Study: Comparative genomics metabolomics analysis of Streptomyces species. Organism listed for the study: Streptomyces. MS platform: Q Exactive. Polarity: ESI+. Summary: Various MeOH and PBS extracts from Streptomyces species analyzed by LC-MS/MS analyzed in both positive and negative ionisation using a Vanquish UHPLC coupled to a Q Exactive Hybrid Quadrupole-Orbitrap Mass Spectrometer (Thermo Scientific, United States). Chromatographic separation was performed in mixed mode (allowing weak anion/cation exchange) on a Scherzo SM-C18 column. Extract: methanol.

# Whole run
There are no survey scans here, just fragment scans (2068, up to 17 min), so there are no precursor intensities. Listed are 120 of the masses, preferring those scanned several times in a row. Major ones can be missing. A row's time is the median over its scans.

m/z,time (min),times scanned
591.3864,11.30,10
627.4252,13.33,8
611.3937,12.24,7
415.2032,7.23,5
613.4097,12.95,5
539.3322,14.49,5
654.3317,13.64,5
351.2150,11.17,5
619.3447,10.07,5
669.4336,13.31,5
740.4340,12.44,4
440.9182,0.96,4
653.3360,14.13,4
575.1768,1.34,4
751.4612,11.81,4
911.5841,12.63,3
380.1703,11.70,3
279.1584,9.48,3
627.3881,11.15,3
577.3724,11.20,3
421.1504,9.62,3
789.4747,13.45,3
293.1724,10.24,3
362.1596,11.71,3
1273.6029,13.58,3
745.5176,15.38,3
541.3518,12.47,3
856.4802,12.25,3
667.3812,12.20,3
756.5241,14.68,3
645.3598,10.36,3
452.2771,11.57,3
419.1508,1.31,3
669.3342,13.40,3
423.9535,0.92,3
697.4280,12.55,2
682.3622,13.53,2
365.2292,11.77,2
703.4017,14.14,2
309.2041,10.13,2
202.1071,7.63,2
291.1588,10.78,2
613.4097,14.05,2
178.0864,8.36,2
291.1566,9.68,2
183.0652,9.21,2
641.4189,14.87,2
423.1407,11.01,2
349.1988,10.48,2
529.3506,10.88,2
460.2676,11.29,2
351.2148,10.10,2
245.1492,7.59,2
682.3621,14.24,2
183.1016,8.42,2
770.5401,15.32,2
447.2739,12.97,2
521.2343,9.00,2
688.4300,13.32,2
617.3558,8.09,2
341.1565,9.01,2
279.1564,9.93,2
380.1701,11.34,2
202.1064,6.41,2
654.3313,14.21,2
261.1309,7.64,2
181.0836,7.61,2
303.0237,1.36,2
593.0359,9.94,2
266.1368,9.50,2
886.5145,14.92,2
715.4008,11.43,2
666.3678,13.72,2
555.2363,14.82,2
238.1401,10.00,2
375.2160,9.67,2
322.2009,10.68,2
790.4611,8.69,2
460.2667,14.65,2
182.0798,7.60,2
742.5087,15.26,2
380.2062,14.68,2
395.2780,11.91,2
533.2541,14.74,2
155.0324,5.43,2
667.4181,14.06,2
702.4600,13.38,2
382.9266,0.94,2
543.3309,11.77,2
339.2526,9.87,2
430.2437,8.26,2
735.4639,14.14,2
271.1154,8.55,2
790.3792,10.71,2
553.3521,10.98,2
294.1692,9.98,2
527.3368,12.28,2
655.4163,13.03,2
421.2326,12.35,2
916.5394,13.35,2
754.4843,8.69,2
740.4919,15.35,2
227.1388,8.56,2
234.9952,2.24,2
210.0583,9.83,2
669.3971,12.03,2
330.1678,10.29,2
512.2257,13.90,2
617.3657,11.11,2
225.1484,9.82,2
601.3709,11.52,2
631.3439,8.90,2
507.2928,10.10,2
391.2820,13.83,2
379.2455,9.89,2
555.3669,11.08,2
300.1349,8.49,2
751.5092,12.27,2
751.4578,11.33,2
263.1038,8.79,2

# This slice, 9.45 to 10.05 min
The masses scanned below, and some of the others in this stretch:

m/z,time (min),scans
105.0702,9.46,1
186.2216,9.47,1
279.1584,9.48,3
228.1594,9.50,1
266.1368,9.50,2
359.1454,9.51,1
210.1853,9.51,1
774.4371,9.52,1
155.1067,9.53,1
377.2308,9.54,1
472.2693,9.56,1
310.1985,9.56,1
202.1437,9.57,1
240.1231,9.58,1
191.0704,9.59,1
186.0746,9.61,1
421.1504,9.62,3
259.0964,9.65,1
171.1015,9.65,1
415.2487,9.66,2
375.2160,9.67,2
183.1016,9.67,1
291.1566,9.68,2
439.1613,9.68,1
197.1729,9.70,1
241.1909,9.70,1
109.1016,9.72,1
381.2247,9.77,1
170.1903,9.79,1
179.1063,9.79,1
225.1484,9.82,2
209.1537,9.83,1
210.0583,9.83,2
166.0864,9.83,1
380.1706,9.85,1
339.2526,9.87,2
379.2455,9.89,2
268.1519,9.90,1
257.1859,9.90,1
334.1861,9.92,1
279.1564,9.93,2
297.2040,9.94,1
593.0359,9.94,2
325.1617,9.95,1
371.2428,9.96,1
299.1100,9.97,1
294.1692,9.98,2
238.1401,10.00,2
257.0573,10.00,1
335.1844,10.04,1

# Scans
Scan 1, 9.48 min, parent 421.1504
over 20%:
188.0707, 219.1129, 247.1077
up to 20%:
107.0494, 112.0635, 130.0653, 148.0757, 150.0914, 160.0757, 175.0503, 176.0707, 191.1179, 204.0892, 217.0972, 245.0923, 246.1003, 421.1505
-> Likely formula C22H20N4O5 ([M+H]+, ion C22H21N4O5+). Class: Carboxylic acids and derivatives.
Assigned peaks:
421.1505 = precursor
247.1077 = C13H15N2O3+
219.1129 = C12H15N2O2+
217.0972 = C12H13N2O2+
191.1179 = C11H15N2O+
188.0707 = C11H10NO2+
176.0707 = C10H10NO2+
175.0503 = C9H7N2O2+
160.0757 = C10H10NO+
150.0914 = C9H12NO+
130.0653 = C9H8N+
Structure candidates, most likely first:
CN1C(=O)C(Cc2c[nH]c3cccc([N+](=O)[O-])c23)N(C)C(=O)C1=Cc1cccc(O)c1 as [M+H]+ (in silico) (0.19)
Thaxtomin A, CN1C(=O)C(O)(Cc2cccc(O)c2)N(C)C(=O)C1Cc1c[nH]c2cccc([N+](=O)[O-])c12 as [M+H-H2O]+ (0.06)
other (0.75)

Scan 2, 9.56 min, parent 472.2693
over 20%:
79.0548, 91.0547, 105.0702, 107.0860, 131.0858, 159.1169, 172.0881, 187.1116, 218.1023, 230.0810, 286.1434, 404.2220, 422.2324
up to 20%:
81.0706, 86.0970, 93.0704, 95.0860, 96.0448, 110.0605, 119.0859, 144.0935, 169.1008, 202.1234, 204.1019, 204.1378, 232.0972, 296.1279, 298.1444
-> Ion formula C27H38NO6+; adduct and structure open.
Assigned peaks:
404.2220 = C26H30NO3+
298.1444 = C18H20NO3+
232.0972 = C13H14NO3+
230.0810 = C13H12NO3+
218.1023 = C9H16NO5+
204.1019 = C12H14NO2+
202.1234 = C13H16NO+
187.1116 = C13H15O+
172.0881 = C12H12O+•
169.1008 = C13H13+
159.1169 = C12H15+
144.0935 = C11H12+•
131.0858 = C10H11+
119.0859 = C9H11+
110.0605 = C6H8NO+
107.0860 = C8H11+
105.0702 = C8H9+
96.0448 = C5H6NO+
95.0860 = C7H11+
93.0704 = C7H9+
91.0547 = C7H7+
86.0970 = C5H12N+
81.0706 = C6H9+
79.0548 = C6H7+

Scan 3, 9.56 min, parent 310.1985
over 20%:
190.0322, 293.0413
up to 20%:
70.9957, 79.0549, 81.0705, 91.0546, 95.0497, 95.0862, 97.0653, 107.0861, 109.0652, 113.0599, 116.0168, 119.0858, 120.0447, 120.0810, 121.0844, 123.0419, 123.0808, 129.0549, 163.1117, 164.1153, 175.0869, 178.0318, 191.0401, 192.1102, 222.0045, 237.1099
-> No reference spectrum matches. No confident formula. By mass alone: 129.0549 C6H9O3+, 113.0599 C6H9O2+, 109.0652 C7H9O+, 107.0861 C8H11+, 97.0653 C6H9O+, 95.0862 C7H11+, 91.0546 C7H7+, 81.0705 C6H9+, 79.0549 C6H7+.

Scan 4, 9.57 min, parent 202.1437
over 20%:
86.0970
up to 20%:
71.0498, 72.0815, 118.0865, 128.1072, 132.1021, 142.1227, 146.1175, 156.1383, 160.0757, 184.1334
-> Likely formula C10H19NO3 ([M+H]+, ion C10H20NO3+). Class: Carboxylic acids and derivatives.
Assigned peaks:
156.1383 = C9H18NO+ (loss of CH2O2)
146.1175 = C7H16NO2+ (loss of C3H4O)
142.1227 = C8H16NO+ (loss of C2H4O2)
132.1021 = C6H14NO2+ (loss of C4H6O)
86.0970 = C5H12N+
72.0815 = C4H10N+

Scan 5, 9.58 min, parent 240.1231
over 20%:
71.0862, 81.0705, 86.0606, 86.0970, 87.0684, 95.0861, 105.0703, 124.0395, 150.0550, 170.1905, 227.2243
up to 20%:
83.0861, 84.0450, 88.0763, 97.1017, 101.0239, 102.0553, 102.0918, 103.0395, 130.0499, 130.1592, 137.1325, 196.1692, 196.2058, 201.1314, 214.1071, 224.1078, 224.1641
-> Tentative composition C12H18NO4+. Another ion of the same compound would help confirm this.
Assigned peaks:
214.1071 = C10H16NO4+ (loss of C2H2)
150.0550 = C8H8NO2+ (loss of C4H10O2)
137.1325 = C10H17+
130.0499 = C5H8NO3+
124.0395 = C6H6NO2+
105.0703 = C8H9+
103.0395 = C4H7O3+
102.0918 = C5H12NO+
102.0553 = C4H8NO2+
101.0239 = C4H5O3+
97.1017 = C7H13+
95.0861 = C7H11+
88.0763 = C4H10NO+
86.0970 = C5H12N+
86.0606 = C4H8NO+
84.0450 = C4H6NO+
83.0861 = C6H11+
81.0705 = C6H9+
71.0862 = C5H11+

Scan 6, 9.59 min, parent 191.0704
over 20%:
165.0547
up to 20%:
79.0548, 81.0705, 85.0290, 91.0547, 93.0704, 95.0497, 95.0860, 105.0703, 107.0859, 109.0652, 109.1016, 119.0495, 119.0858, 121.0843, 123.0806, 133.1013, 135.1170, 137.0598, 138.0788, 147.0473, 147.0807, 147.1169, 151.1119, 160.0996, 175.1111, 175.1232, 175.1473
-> Ion formula C11H11O3+; adduct and structure open.
Assigned peaks:
165.0547 = C9H9O3+ (loss of C2H2)
147.0807 = C10H11O+ (loss of CO2)
137.0598 = C8H9O2+ (loss of C3H2O)
119.0858 = C9H11+ (loss of C2O3)
119.0495 = C8H7O+ (loss of C3H4O2)
109.0652 = C7H9O+ (loss of C4H2O2)
107.0859 = C8H11+ (loss of C3O3)
105.0703 = C8H9+ (loss of C3H2O3)
95.0497 = C6H7O+ (loss of C5H4O2)
93.0704 = C7H9+ (loss of C4H2O3)
91.0547 = C7H7+
85.0290 = C4H5O2+
79.0548 = C6H7+

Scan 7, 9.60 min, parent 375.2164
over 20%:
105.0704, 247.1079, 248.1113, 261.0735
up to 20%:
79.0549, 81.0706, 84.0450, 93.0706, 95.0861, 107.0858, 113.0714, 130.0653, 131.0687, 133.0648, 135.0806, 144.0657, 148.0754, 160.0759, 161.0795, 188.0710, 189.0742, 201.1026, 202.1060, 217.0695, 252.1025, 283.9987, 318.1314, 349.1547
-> Tentative composition C22H31O5+.

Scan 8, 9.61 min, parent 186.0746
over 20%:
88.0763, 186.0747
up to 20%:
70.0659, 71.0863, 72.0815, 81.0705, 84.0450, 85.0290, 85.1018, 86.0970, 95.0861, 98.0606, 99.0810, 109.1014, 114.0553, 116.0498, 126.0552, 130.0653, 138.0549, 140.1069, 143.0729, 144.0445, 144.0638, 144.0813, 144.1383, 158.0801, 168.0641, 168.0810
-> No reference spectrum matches. No confident formula. Losses from the precursor: H2O to 168.0641. By mass alone: 126.0552 C6H8NO2+, 114.0553 C5H8NO2+, 99.0810 C6H11O+, 88.0763 C4H10NO+, 86.0970 C5H12N+.

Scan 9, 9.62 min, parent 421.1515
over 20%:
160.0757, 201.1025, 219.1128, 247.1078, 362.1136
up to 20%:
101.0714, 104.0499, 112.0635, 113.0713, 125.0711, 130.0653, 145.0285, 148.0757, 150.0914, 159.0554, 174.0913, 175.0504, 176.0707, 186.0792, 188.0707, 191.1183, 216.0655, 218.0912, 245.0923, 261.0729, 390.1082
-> Ion formula C22H21N4O5+; adduct and structure open. Class: Carboxylic acids and derivatives.
Assigned peaks:
362.1136 = C20H16N3O4+ (loss of C2H5NO)
247.1078 = C13H15N2O3+
245.0923 = C13H13N2O3+
219.1128 = C12H15N2O2+
216.0655 = C12H10NO3+
201.1025 = C12H13N2O+
191.1183 = C11H15N2O+
188.0707 = C11H10NO2+
176.0707 = C10H10NO2+
175.0504 = C9H7N2O2+
160.0757 = C10H10NO+
159.0554 = C9H7N2O+
150.0914 = C9H12NO+
148.0757 = C9H10NO+
145.0285 = C9H5O2+
130.0653 = C9H8N+
125.0711 = C6H9N2O+
113.0713 = C5H9N2O+

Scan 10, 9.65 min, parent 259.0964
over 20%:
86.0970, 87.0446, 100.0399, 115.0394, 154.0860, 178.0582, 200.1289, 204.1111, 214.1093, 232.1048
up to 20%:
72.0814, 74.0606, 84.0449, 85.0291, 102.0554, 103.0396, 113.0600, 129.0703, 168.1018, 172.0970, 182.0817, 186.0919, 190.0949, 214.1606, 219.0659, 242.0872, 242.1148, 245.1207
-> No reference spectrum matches. No confident formula. By mass alone: 129.0703 C10H9+, 115.0394 C5H7O3+, 113.0600 C6H9O2+, 103.0396 C4H7O3+, 102.0554 C4H8NO2+, 100.0399 C4H6NO2+, 87.0446 C4H7O2+, 86.0970 C5H12N+, 85.0291 C4H5O2+, 84.0449 C4H6NO+, 74.0606 C3H8NO+, 72.0814 C4H10N+.

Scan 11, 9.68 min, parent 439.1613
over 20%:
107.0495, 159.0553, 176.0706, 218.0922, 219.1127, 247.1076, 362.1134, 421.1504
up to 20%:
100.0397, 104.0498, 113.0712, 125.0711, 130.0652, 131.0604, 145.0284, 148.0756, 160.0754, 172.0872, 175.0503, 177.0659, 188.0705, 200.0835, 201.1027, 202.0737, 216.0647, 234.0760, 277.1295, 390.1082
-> Tentatively O-thaxtomin A, CN1C(=O)C(O)(Cc2ccccc2O)N(C)C(=O)C1Cc1c[nH]c2cccc([N+](=O)[O-])c12 or a related isomer (C22H22N4O6, [M+H]+). Class: Carboxylic acids and derivatives.
Assigned peaks:
277.1295 = C13H17N4O3+
247.1076 = C13H15N2O3+
234.0760 = C12H12NO4+
219.1127 = C12H15N2O2+
218.0922 = C11H12N3O2+
202.0737 = C11H10N2O2+•
201.1027 = C12H13N2O+
188.0705 = C11H10NO2+
177.0659 = C9H9N2O2+
176.0706 = C10H10NO2+
175.0503 = C9H7N2O2+
172.0872 = C10H10N3+
160.0754 = C10H10NO+
159.0553 = C9H7N2O+
148.0756 = C9H10NO+
145.0284 = C9H5O2+
131.0604 = C8H7N2+
130.0652 = C9H8N+
125.0711 = C6H9N2O+
113.0712 = C5H9N2O+
107.0495 = C7H7O+
104.0498 = C7H6N+
100.0397 = C4H6NO2+

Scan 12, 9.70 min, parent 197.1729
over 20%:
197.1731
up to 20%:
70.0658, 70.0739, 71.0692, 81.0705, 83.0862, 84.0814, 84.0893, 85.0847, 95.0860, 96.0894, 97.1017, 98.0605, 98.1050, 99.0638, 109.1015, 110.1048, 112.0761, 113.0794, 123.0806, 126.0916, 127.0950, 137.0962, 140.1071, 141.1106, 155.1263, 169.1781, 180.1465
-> Likely formula C12H21NO ([M+H]+, ion C12H22NO+). What was isolated is the M+1 isotope of that ion.

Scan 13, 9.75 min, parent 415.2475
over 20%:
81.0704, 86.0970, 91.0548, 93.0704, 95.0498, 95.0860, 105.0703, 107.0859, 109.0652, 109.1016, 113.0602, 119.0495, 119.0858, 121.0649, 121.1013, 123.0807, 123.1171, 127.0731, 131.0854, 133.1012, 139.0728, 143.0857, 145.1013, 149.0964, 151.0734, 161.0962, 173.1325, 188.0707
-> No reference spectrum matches. No confident formula. By mass alone: 173.1325 C13H17+, 161.0962 C11H13O+, 149.0964 C10H13O+, 145.1013 C11H13+, 143.0857 C11H11+, 133.1012 C10H13+, 131.0854 C10H11+, 123.1171 C9H15+, 123.0807 C8H11O+, 121.1013 C9H13+, 121.0649 C8H9O+, 119.0858 C9H11+, 113.0602 C6H9O2+, 109.1016 C8H13+, 109.0652 C7H9O+, 107.0859 C8H11+, 105.0703 C8H9+, 95.0860 C7H11+, 95.0498 C6H7O+, 93.0704 C7H9+, 91.0548 C7H7+, 86.0970 C5H12N+, 81.0704 C6H9+.

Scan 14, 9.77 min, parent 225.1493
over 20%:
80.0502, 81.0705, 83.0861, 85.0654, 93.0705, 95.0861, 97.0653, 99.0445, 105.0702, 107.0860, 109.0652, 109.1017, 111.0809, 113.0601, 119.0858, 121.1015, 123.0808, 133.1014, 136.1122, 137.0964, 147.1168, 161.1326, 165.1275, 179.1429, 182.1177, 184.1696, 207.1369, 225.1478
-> Ion formula C13H21O3+; adduct and structure open.
Assigned peaks:
225.1478 = precursor
179.1429 = C12H19O+ (loss of CH2O2)
165.1275 = C11H17O+ (loss of C2H4O2)
161.1326 = C12H17+ (loss of CH2O2 + H2O)
147.1168 = C11H15+ (loss of C2H6O3)
137.0964 = C9H13O+ (loss of C4H8O2)
133.1014 = C10H13+ (loss of C3H8O3)
123.0808 = C8H11O+
121.1015 = C9H13+
119.0858 = C9H11+
113.0601 = C6H9O2+
111.0809 = C7H11O+
109.1017 = C8H13+
109.0652 = C7H9O+
107.0860 = C8H11+
105.0702 = C8H9+
99.0445 = C5H7O2+
97.0653 = C6H9O+
95.0861 = C7H11+
93.0705 = C7H9+
85.0654 = C5H9O+
83.0861 = C6H11+
81.0705 = C6H9+

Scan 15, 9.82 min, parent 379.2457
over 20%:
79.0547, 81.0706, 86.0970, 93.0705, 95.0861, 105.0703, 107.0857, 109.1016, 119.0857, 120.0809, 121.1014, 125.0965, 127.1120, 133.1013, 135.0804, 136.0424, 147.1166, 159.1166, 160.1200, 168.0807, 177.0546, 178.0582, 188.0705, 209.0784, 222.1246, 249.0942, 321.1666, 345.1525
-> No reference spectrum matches. No confident formula. By mass alone: 135.0804 C9H11O+, 133.1013 C10H13+, 127.1120 C8H15O+, 125.0965 C8H13O+, 121.1014 C9H13+, 120.0809 C8H10N+, 119.0857 C9H11+, 109.1016 C8H13+, 107.0857 C8H11+, 105.0703 C8H9+, 95.0861 C7H11+, 93.0705 C7H9+, 86.0970 C5H12N+, 81.0706 C6H9+, 79.0547 C6H7+.

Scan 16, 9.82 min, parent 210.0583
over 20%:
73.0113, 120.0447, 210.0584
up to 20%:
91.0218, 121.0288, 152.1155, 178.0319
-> Putatively Aerugine (C10H11NO2S, [M+H]+): OCC1CSC(c2ccccc2O)=N1. Class: Benzenoids > Phenols.
Assigned peaks:
210.0584 = precursor
178.0319 = C9H8NOS+ (loss of CH4O)
121.0288 = C7H5O2+ (loss of C3H7NS)
120.0447 = C7H6NO+ (loss of C3H6OS)
91.0218 = C3H7OS+
73.0113 = C3H5S+

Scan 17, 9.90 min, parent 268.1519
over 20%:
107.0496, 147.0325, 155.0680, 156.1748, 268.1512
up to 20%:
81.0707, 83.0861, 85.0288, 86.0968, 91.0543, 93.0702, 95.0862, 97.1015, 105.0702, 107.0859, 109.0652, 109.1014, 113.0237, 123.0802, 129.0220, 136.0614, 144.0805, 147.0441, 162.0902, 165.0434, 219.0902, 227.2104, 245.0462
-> Likely formula C12H23NO4 ([M+Na]+, ion C12H23NNaO4+). Class: Carboxylic acids and derivatives. Another ion of the same compound would help confirm this.
Assigned peaks:
268.1512 = precursor
162.0902 = C8H13NNaO+
156.1748 = C10H22N+
155.0680 = C6H12NaO3+
144.0805 = C10H10N+
136.0614 = C4H10NO4+
123.0802 = C8H11O+
113.0237 = C5H5O3+
109.1014 = C8H13+
109.0652 = C7H9O+
107.0859 = C8H11+
107.0496 = C7H7O+
105.0702 = C8H9+
97.1015 = C7H13+
95.0862 = C7H11+
93.0702 = C7H9+
91.0543 = C7H7+
86.0968 = C5H12N+
85.0288 = C4H5O2+
83.0861 = C6H11+
81.0707 = C6H9+

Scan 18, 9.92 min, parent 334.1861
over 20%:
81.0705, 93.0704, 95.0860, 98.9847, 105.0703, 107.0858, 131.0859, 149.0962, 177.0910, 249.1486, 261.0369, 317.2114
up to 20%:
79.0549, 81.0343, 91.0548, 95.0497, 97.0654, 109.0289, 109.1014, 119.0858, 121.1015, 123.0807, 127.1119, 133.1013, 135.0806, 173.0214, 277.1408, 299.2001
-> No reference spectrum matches. No confident formula. By mass alone: 133.1013 C10H13+, 131.0859 C10H11+, 127.1119 C8H15O+, 123.0807 C8H11O+, 121.1015 C9H13+, 119.0858 C9H11+, 109.1014 C8H13+, 109.0289 C6H5O2+, 107.0858 C8H11+, 105.0703 C8H9+, 97.0654 C6H9O+, 95.0860 C7H11+, 95.0497 C6H7O+, 93.0704 C7H9+, 91.0548 C7H7+, 81.0705 C6H9+, 79.0549 C6H7+.

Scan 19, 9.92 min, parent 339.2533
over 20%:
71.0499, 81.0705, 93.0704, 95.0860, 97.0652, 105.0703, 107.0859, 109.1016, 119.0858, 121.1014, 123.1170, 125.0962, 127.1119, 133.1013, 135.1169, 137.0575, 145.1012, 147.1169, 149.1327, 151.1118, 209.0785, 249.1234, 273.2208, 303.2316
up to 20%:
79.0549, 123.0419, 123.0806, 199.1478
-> Likely formula C20H34O4 ([M+H]+, ion C20H35O4+).
Assigned peaks:
151.1118 = C10H15O+
149.1327 = C11H17+
147.1169 = C11H15+
145.1012 = C11H13+
135.1169 = C10H15+
133.1013 = C10H13+
127.1119 = C8H15O+
125.0962 = C8H13O+
123.1170 = C9H15+
123.0806 = C8H11O+
121.1014 = C9H13+
119.0858 = C9H11+
109.1016 = C8H13+
107.0859 = C8H11+
105.0703 = C8H9+
97.0652 = C6H9O+
95.0860 = C7H11+
93.0704 = C7H9+
81.0705 = C6H9+
79.0549 = C6H7+
71.0499 = C4H7O+

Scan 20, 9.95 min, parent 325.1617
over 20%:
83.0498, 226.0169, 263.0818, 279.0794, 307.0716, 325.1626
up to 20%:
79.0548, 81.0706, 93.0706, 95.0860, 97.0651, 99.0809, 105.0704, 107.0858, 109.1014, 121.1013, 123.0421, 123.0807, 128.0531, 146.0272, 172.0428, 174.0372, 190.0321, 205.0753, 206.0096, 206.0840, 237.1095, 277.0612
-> Tentative composition C15H26NaO6+. The call may need more than this one scan.

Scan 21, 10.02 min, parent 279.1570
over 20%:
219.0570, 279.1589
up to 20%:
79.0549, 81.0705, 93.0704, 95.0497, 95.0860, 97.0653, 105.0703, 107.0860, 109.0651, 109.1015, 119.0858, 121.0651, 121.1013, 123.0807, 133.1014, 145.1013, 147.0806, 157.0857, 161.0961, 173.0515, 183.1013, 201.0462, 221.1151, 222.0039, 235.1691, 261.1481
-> Tentative composition C14H24NaO4+. This scan alone may not settle the call.

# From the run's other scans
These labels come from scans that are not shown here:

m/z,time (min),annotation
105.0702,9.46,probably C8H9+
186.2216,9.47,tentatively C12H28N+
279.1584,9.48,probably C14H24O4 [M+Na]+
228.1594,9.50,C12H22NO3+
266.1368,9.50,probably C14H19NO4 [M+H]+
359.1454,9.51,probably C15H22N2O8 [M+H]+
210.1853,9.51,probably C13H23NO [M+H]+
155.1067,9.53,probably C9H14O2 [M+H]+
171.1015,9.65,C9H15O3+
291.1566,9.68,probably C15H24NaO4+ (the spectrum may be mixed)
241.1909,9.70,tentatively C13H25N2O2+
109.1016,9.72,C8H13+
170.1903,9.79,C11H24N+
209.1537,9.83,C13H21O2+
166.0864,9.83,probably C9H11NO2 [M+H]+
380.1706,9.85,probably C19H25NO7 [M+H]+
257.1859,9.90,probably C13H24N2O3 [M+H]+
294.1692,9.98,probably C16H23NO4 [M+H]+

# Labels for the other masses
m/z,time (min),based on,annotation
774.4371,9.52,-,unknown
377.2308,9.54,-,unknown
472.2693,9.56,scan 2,C27H38NO6+
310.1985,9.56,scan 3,unknown
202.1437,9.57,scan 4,probably C10H19NO3 [M+H]+
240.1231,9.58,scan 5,tentatively C12H18NO4+
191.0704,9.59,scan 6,C11H11O3+
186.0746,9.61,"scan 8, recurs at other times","unknown (perhaps background, or a peak's tail)"
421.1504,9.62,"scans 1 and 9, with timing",probably [M+H-H2O]+ of the molecule that gives 439.1613 (tentatively O-thaxtomin A or an isomer)
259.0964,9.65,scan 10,unknown
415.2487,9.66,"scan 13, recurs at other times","unknown (perhaps background, or a peak's tail)"
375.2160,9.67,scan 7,tentatively C22H31O5+
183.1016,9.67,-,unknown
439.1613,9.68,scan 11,"tentatively O-thaxtomin A or an isomer, C22H22N4O6 [M+H]+"
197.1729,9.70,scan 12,perhaps an isotope peak of C12H22NO+
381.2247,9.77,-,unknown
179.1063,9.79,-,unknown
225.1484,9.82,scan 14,C13H21O3+
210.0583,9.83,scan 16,"putatively Aerugine, C10H11NO2S [M+H]+"
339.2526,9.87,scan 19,probably C20H34O4 [M+H]+
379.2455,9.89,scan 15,unknown
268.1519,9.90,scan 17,probably C12H23NO4 [M+Na]+
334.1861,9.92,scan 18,unknown
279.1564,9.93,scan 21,tentatively C14H24NaO4+
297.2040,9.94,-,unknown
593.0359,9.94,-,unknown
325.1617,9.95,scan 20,tentatively C15H26NaO6+
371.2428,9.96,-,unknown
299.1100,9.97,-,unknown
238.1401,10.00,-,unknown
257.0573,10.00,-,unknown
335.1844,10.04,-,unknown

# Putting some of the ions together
- At 9.68 min, 2 masses probably come from one molecule, tentatively O-thaxtomin A or an isomer (C22H22N4O6): 439.1613 [M+H]+ and 421.1504 [M+H-H2O]+.